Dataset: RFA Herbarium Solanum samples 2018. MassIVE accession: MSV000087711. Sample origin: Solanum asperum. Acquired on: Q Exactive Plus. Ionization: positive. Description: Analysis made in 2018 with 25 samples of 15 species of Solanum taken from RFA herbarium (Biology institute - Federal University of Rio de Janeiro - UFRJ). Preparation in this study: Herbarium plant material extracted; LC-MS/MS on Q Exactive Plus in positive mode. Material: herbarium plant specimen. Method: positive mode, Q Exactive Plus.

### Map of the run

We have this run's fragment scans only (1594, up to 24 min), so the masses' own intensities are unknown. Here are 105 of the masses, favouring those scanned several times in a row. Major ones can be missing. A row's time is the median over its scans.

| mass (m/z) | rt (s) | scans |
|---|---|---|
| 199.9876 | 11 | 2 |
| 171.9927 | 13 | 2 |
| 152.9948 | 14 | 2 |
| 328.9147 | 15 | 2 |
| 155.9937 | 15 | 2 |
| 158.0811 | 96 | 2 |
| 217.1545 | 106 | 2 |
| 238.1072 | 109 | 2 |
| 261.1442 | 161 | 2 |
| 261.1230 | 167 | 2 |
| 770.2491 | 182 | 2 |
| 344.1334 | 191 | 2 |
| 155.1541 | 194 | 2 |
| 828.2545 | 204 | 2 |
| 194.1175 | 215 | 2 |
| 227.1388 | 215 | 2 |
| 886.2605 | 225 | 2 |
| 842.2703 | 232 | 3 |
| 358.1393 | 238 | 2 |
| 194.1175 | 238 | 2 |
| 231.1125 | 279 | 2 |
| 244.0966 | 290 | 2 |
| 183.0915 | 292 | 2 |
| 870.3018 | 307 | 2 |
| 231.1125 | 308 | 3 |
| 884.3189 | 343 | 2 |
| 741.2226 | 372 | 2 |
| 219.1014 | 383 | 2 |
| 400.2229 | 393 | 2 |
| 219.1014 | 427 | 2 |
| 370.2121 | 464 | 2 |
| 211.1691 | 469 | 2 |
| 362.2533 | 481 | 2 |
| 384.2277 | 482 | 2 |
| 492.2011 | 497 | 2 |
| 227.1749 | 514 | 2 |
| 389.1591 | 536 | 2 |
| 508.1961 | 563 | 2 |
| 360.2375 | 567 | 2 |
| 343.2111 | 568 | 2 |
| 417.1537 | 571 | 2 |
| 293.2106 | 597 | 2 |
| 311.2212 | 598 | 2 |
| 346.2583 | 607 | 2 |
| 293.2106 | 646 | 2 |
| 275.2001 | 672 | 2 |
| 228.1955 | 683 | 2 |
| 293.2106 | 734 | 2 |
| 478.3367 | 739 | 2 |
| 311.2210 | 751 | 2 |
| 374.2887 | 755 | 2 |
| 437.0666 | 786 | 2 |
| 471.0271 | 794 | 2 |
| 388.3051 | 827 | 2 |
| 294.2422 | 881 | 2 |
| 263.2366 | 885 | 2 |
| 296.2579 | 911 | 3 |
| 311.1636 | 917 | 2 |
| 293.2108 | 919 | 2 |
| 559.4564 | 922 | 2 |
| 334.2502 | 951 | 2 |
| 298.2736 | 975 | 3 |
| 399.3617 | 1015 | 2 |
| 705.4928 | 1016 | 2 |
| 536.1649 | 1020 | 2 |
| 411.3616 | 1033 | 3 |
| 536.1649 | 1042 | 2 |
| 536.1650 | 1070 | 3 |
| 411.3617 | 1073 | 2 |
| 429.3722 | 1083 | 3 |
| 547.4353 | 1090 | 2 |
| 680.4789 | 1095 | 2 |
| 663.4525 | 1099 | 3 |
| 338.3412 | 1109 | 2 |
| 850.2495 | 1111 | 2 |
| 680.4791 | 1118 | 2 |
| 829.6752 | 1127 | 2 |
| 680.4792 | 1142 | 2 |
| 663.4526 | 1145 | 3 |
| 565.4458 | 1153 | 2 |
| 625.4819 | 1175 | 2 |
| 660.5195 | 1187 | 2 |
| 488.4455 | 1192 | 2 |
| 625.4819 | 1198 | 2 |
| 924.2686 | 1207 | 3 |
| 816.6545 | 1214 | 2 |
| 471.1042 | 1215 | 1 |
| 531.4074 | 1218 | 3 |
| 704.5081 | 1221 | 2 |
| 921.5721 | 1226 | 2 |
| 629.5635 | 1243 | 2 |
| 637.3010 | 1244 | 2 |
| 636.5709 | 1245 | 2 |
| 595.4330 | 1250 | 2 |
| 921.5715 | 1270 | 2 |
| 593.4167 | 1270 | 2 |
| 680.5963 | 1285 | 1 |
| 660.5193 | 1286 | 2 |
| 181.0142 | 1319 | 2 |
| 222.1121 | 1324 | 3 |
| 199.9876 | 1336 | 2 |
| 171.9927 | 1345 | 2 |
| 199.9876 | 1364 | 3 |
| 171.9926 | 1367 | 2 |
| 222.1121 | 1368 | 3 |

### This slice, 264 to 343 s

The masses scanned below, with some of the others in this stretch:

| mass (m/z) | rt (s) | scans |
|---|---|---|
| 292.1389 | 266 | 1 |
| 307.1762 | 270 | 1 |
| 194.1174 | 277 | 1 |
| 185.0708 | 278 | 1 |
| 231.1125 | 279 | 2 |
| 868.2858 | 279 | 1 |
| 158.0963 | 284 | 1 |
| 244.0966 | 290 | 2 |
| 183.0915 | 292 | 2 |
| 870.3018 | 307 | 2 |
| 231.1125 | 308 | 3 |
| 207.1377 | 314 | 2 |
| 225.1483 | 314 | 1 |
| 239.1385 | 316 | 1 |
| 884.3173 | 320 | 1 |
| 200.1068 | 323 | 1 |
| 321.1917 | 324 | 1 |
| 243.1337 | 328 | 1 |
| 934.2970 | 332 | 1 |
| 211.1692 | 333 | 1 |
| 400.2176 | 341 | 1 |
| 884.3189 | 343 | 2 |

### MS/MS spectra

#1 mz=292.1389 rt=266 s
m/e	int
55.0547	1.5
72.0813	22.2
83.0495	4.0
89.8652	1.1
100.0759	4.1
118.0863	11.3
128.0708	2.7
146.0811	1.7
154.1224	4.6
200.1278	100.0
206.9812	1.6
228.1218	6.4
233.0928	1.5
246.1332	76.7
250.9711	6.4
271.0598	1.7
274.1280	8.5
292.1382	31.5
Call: C12H22NO7+; most likely C12H21NO7 as [M+H]+. No structure assigned. Estimated probability 0.98. Likely class: Carboxylic acids and derivatives.
Annotated peaks: m/z 72.0813 C4H10N+; m/z 83.0495 C5H7O+; m/z 100.0759 C5H10NO+; m/z 118.0863 C5H12NO2+; m/z 154.1224 C9H16NO+; m/z 200.1278 C10H18NO3+; m/z 246.1332 C11H20NO5+; m/z 274.1280 C12H20NO6+; m/z 292.1382 C12H22NO7+ precursor

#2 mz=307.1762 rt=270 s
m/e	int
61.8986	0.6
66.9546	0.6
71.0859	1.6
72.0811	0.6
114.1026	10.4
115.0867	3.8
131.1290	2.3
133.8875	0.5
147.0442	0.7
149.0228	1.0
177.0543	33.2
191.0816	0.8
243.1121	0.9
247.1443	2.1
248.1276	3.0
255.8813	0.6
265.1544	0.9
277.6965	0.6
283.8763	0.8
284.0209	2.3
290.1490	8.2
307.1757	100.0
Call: C15H23N4O3+; most likely C15H22N4O3 as [M+H]+. No structure assigned. Estimated probability 0.97. Likely class: Cinnamic acids and derivatives.
Annotated peaks: m/z 71.0859 C5H11+; m/z 114.1026 C5H12N3+; m/z 115.0867 C5H11N2O+; m/z 131.1290 C5H15N4+; m/z 177.0543 C10H9O3+; m/z 247.1443 C14H19N2O2+; m/z 248.1276 C14H18NO3+; m/z 290.1490 C15H20N3O3+; m/z 307.1757 C15H23N4O3+ precursor

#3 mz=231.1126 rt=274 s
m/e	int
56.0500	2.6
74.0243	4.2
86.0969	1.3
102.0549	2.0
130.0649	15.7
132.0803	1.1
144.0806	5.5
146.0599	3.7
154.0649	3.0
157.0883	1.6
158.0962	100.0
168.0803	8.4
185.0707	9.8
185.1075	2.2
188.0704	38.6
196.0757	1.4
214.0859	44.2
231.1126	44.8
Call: C13H14N2O2, seen as [M+H]+. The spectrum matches Tetrahydroharman-3-carboxylic acid, c12ccccc1c1c([nH]2)C(C)NC(C(=O)O)C1 (MSI level 2). Stereochemistry is not determined. Belongs to Alkaloids and derivatives / Harmala alkaloids.
Annotated peaks: m/z 56.0500 C3H6N+; m/z 74.0243 C2H4NO2+; m/z 102.0549 C4H8NO2+; m/z 130.0649 C9H8N+ indolylmethyl (quinolinium); m/z 132.0803 C9H10N+; m/z 144.0806 C10H10N+; m/z 146.0599 C9H8NO+; m/z 154.0649 C11H8N+; m/z 158.0962 C11H12N+; m/z 168.0803 C12H10N+; m/z 185.1075 C12H13N2+; m/z 188.0704 C11H10NO2+; m/z 196.0757 C13H10NO+; m/z 214.0859 C13H12NO2+; m/z 231.1126 C13H15N2O2+ precursor

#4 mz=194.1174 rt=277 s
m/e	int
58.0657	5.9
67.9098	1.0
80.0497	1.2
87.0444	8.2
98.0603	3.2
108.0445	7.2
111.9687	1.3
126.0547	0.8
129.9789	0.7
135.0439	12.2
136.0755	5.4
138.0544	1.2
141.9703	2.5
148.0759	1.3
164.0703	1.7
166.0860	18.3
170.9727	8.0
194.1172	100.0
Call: Composition C11H16NO2+; not identified further. Estimated probability 0.95.
Annotated peaks: m/z 58.0657 C3H8N+; m/z 80.0497 C5H6N+; m/z 87.0444 C4H7O2+; m/z 98.0603 C5H8NO+; m/z 108.0445 C6H6NO+; m/z 126.0547 C6H8NO2+; m/z 135.0439 C8H7O2+; m/z 136.0755 C8H10NO+; m/z 138.0544 C7H8NO2+; m/z 148.0759 C9H10NO+; m/z 164.0703 C9H10NO2+; m/z 166.0860 C9H12NO2+; m/z 194.1172 C11H16NO2+ precursor

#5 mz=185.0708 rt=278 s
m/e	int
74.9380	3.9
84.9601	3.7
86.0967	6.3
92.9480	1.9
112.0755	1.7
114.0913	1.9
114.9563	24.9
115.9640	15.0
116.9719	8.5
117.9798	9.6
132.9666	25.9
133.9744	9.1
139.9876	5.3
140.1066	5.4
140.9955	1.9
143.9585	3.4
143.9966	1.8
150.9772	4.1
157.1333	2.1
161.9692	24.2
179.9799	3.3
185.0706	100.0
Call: No confident formula. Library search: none.

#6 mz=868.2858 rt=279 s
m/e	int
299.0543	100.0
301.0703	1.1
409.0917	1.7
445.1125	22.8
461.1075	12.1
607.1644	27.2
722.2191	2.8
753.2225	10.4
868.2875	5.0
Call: Best ion formula, uncertain: C39H50NO21+. Estimated probability 0.85.
Annotated peaks: m/z 299.0543 C16H11O6+; m/z 445.1125 C22H21O10+; m/z 461.1075 C22H21O11+; m/z 607.1644 C28H31O15+; m/z 753.2225 C34H41O19+; m/z 868.2875 C39H50NO21+ precursor

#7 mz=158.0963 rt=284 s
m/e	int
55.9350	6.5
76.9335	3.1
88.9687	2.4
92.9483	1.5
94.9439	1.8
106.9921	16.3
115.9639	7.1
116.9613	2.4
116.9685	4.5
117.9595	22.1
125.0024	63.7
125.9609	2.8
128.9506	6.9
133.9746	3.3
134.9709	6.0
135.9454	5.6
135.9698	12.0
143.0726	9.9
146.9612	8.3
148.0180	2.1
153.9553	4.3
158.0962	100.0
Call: Composition C11H12N+; not identified further. Possibly formed in the source. Much of the strong signal is not assigned to this ion.

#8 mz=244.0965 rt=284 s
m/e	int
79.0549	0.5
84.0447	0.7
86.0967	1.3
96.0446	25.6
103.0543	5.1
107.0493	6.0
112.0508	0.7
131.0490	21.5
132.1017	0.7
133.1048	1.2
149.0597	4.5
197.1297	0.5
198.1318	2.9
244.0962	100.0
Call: Composition C14H14NO3+; not identified further. Estimated probability 0.94. Likely class: Phenylpropanoic acids.
Annotated peaks: m/z 96.0446 C5H6NO+; m/z 103.0543 C8H7+; m/z 107.0493 C7H7O+; m/z 131.0490 C9H7O+; m/z 149.0597 C9H9O2+; m/z 244.0962 C14H14NO3+ precursor

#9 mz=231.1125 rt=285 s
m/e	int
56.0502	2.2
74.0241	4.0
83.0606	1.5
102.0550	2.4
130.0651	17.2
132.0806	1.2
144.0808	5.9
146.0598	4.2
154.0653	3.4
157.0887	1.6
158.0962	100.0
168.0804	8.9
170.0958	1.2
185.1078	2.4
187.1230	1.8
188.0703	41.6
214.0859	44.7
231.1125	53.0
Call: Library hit: Tetrahydroharman-3-carboxylic acid; C13H14N2O2; [M+H]+; CC1NC(C(=O)O)Cc2c1[nH]c1ccccc21. (Alkaloids and derivatives > Harmala alkaloids).
Annotated peaks: m/z 56.0502 C3H6N+; m/z 74.0241 C2H4NO2+; m/z 102.0550 C4H8NO2+; m/z 130.0651 C9H8N+ indolylmethyl (quinolinium); m/z 132.0806 C9H10N+; m/z 144.0808 C10H10N+; m/z 146.0598 C9H8NO+; m/z 154.0653 C11H8N+; m/z 158.0962 C11H12N+; m/z 168.0804 C12H10N+; m/z 170.0958 C12H12N+; m/z 185.1078 C12H13N2+; m/z 187.1230 C12H15N2+; m/z 188.0703 C11H10NO2+; m/z 214.0859 C13H12NO2+; m/z 231.1125 C13H15N2O2+ precursor

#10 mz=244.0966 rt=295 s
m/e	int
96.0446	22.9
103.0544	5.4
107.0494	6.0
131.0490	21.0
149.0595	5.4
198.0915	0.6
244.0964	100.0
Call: Composition C14H14NO3+; not identified further. Estimated probability 0.94. Likely class: Phenylpropanoic acids.
Annotated peaks: m/z 96.0446 C5H6NO+; m/z 103.0544 C8H7+; m/z 107.0494 C7H7O+; m/z 131.0490 C9H7O+; m/z 149.0595 C9H9O2+; m/z 244.0964 C14H14NO3+ precursor

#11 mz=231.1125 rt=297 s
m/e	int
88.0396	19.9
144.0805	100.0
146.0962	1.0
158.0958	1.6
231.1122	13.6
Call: C13H15N2O2+; most likely C13H14N2O2 as [M+H]+. No structure assigned. Estimated probability 0.93.
Annotated peaks: m/z 88.0396 C3H6NO2+; m/z 144.0805 C10H10N+; m/z 231.1122 C13H15N2O2+ precursor

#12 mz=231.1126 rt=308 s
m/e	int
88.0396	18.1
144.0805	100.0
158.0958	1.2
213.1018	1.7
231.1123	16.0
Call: C13H15N2O2+; most likely C13H14N2O2 as [M+H]+. No structure assigned. Estimated probability 0.93.
Annotated peaks: m/z 88.0396 C3H6NO2+; m/z 144.0805 C10H10N+; m/z 231.1123 C13H15N2O2+ precursor

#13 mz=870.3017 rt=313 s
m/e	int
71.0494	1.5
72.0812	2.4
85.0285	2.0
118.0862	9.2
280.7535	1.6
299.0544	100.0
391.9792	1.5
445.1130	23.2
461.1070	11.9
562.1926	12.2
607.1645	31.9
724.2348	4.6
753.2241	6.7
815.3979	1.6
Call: Best ion formula, uncertain: C39H52NO21+. Estimated probability 0.73. Likely class: Flavonoids.
Annotated peaks: m/z 118.0862 C5H12NO2+; m/z 299.0544 C16H11O6+; m/z 445.1130 C22H21O10+; m/z 461.1070 C22H21O11+; m/z 562.1926 C27H32NO12+; m/z 607.1645 C28H31O15+; m/z 753.2241 C34H41O19+

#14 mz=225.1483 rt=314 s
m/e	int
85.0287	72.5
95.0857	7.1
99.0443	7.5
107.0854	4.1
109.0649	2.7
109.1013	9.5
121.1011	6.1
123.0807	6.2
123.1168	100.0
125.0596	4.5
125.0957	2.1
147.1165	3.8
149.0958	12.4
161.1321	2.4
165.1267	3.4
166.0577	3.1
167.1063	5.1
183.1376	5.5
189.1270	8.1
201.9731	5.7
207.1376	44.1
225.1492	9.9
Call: Composition C13H21O3+; not identified further. Estimated probability 1.00.
Annotated peaks: m/z 85.0287 C4H5O2+; m/z 95.0857 C7H11+; m/z 99.0443 C5H7O2+; m/z 107.0854 C8H11+; m/z 109.1013 C8H13+; m/z 121.1011 C9H13+; m/z 123.0807 C8H11O+; m/z 123.1168 C9H15+; m/z 125.0596 C7H9O2+; m/z 149.0958 C10H13O+; m/z 167.1063 C10H15O2+; m/z 183.1376 C11H19O2+; m/z 189.1270 C13H17O+; m/z 207.1376 C13H19O2+; m/z 225.1492 C13H21O3+ precursor

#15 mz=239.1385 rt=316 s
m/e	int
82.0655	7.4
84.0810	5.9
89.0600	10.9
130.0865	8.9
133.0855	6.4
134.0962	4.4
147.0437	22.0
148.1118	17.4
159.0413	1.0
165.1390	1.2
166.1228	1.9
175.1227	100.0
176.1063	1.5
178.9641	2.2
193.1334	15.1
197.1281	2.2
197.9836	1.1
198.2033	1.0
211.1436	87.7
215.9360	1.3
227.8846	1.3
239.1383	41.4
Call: Best ion formula, uncertain: C12H19N2O3+. Estimated probability 0.82. Likely class: Carboxylic acids and derivatives.
Annotated peaks: m/z 82.0655 C5H8N+; m/z 84.0810 C5H10N+; m/z 130.0865 C6H12NO2+; m/z 134.0962 C9H12N+; m/z 147.0437 C9H7O2+; m/z 148.1118 C10H14N+; m/z 175.1227 C11H15N2+; m/z 193.1334 C11H17N2O+; m/z 211.1436 C11H19N2O2+; m/z 239.1383 C12H19N2O3+ precursor
Candidates for C12H18N2O3 [M+H]+, with the chance of each: 2-amino-6-(2-formyl-5-methylpyrrol-1-yl)hexanoic acid, Cc1ccc(C=O)n1CCCCC(N)C(=O)O (in silico) (0.19); none of these (0.81)

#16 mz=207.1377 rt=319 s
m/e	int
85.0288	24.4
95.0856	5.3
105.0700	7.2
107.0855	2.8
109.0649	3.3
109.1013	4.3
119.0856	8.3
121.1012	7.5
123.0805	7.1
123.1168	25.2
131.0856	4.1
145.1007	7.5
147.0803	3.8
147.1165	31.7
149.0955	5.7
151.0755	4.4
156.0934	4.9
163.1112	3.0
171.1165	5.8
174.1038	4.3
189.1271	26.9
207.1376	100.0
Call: Composition C13H19O2+; not identified further. Estimated probability 1.00.
Annotated peaks: m/z 85.0288 C4H5O2+; m/z 95.0856 C7H11+; m/z 105.0700 C8H9+; m/z 107.0855 C8H11+; m/z 109.0649 C7H9O+; m/z 109.1013 C8H13+; m/z 119.0856 C9H11+; m/z 121.1012 C9H13+; m/z 123.0805 C8H11O+; m/z 123.1168 C9H15+; m/z 131.0856 C10H11+; m/z 145.1007 C11H13+; m/z 147.0803 C10H11O+; m/z 147.1165 C11H15+; m/z 149.0955 C10H13O+; m/z 151.0755 C9H11O2+; m/z 156.0934 C12H12+•; m/z 163.1112 C11H15O+; m/z 171.1165 C13H15+; m/z 174.1038 C12H14O+•; m/z 189.1271 C13H17O+; m/z 207.1376 C13H19O2+ precursor

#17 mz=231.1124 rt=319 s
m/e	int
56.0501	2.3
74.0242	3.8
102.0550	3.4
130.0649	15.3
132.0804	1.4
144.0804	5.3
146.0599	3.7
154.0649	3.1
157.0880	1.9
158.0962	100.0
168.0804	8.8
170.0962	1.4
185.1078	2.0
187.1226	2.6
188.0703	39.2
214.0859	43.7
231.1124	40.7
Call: Putatively Tetrahydroharman-3-carboxylic acid (C13H14N2O2, [M+H]+): CC1NC(C(=O)O)Cc2c1[nH]c1ccccc21 No standard was run, so an isomer is possible. Belongs to Alkaloids and derivatives > Harmala alkaloids.
Annotated peaks: m/z 56.0501 C3H6N+; m/z 74.0242 C2H4NO2+; m/z 102.0550 C4H8NO2+; m/z 130.0649 C9H8N+ indolylmethyl (quinolinium); m/z 132.0804 C9H10N+; m/z 144.0804 C10H10N+; m/z 146.0599 C9H8NO+; m/z 154.0649 C11H8N+; m/z 158.0962 C11H12N+; m/z 168.0804 C12H10N+; m/z 170.0962 C12H12N+; m/z 185.1078 C12H13N2+; m/z 187.1226 C12H15N2+; m/z 188.0703 C11H10NO2+; m/z 214.0859 C13H12NO2+; m/z 231.1124 C13H15N2O2+ precursor

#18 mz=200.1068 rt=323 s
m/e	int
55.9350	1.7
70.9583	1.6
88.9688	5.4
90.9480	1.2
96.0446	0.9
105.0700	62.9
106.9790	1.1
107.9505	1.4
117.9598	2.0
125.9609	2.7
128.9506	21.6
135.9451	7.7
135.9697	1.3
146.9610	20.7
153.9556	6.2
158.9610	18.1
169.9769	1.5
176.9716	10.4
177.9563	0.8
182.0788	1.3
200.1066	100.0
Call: Best ion formula, uncertain: C13H14NO+.

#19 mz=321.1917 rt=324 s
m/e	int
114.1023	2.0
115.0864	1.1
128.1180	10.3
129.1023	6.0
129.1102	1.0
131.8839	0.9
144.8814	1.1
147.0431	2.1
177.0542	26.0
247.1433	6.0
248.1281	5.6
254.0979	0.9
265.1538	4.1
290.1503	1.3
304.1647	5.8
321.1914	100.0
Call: C16H25N4O3+; most likely C16H24N4O3 as [M+H]+. No structure assigned. Estimated probability 0.92. Likely class: Cinnamic acids and derivatives.
Annotated peaks: m/z 114.1023 C5H12N3+; m/z 115.0864 C5H11N2O+; m/z 128.1180 C6H14N3+; m/z 129.1023 C6H13N2O+; m/z 147.0431 C9H7O2+; m/z 177.0542 C10H9O3+; m/z 247.1433 C14H19N2O2+; m/z 248.1281 C14H18NO3+; m/z 265.1538 C14H21N2O3+; m/z 290.1503 C15H20N3O3+; m/z 304.1647 C16H22N3O3+; m/z 321.1914 C16H25N4O3+ precursor
Candidates for C16H24N4O3 [M+H]+, with the chance of each: CN=C(N)NCCCCNC(=O)C=Cc1ccc(O)c(OC)c1 (in silico) (0.20); none of these (0.80)

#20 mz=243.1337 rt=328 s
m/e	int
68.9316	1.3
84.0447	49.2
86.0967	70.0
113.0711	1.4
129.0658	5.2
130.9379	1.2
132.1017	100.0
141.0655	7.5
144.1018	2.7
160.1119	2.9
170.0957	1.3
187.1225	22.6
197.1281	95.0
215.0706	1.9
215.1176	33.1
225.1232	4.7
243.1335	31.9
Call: Composition C11H19N2O4+; not identified further. Estimated probability 1.00. Likely class: Carboxylic acids and derivatives.
Annotated peaks: m/z 84.0447 C4H6NO+; m/z 86.0967 C5H12N+; m/z 129.0658 C5H9N2O2+; m/z 132.1017 C6H14NO2+; m/z 141.0655 C6H9N2O2+; m/z 197.1281 C10H17N2O2+; m/z 225.1232 C11H17N2O3+; m/z 243.1335 C11H19N2O4+ precursor

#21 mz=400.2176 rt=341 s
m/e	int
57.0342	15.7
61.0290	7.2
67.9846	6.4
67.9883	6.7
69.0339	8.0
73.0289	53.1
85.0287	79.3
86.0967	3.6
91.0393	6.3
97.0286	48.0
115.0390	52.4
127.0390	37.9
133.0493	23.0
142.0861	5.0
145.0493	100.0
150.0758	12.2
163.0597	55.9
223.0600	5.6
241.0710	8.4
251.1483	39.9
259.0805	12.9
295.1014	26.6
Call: C16H34NO10+; most likely C16H30O10 as [M+NH4]+. No structure assigned. Estimated probability 0.99. Likely class: Fatty Acyls.
Annotated peaks: m/z 57.0342 C3H5O+; m/z 61.0290 C2H5O2+; m/z 69.0339 C4H5O+; m/z 73.0289 C3H5O2+; m/z 85.0287 C4H5O2+; m/z 91.0393 C3H7O3+; m/z 97.0286 C5H5O2+; m/z 115.0390 C5H7O3+; m/z 127.0390 C6H7O3+; m/z 133.0493 C5H9O4+; m/z 145.0493 C6H9O4+; m/z 150.0758 C5H12NO4+; m/z 163.0597 C6H11O5+; m/z 251.1483 C11H23O6+
Candidates for C16H30O10 [M+NH4]+, with the chance of each: CC(C)CCOC1OC(COC2OCC(O)C(O)C2O)C(O)C(O)C1O (0.10); CCCCCOC1OC(COC2OCC(O)C(O)C2O)C(O)C(O)C1O (in silico) (0.08); none of these (0.82)

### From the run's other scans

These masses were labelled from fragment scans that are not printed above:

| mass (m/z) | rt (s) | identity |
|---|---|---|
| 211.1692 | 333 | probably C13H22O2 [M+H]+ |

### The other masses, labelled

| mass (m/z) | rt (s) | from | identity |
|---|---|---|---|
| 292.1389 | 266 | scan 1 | probably C12H21NO7 [M+H]+ |
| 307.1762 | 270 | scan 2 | probably C15H22N4O3 [M+H]+ |
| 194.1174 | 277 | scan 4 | C11H16NO2+ |
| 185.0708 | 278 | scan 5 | unassigned |
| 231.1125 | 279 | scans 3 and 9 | putatively Tetrahydroharman-3-carboxylic acid, C13H14N2O2 [M+H]+ |
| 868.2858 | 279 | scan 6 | tentatively C39H50NO21+ |
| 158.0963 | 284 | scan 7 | probably C11H12N+ (the spectrum may be mixed) |
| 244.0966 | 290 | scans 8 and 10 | C14H14NO3+ |
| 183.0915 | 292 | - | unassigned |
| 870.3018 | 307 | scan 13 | tentatively C39H52NO21+ |
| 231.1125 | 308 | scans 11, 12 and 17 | putatively Tetrahydroharman-3-carboxylic acid, C13H14N2O2 [M+H]+ |
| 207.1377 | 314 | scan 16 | C13H19O2+ |
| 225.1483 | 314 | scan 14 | C13H21O3+ |
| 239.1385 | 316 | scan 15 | tentatively C12H19N2O3+ |
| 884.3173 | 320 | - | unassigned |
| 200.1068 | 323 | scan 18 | tentatively C13H14NO+ |
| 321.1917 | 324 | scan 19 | probably C16H24N4O3 [M+H]+ |
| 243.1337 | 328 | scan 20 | C11H19N2O4+ |
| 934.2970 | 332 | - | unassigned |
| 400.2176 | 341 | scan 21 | probably C16H30O10 [M+NH4]+ |
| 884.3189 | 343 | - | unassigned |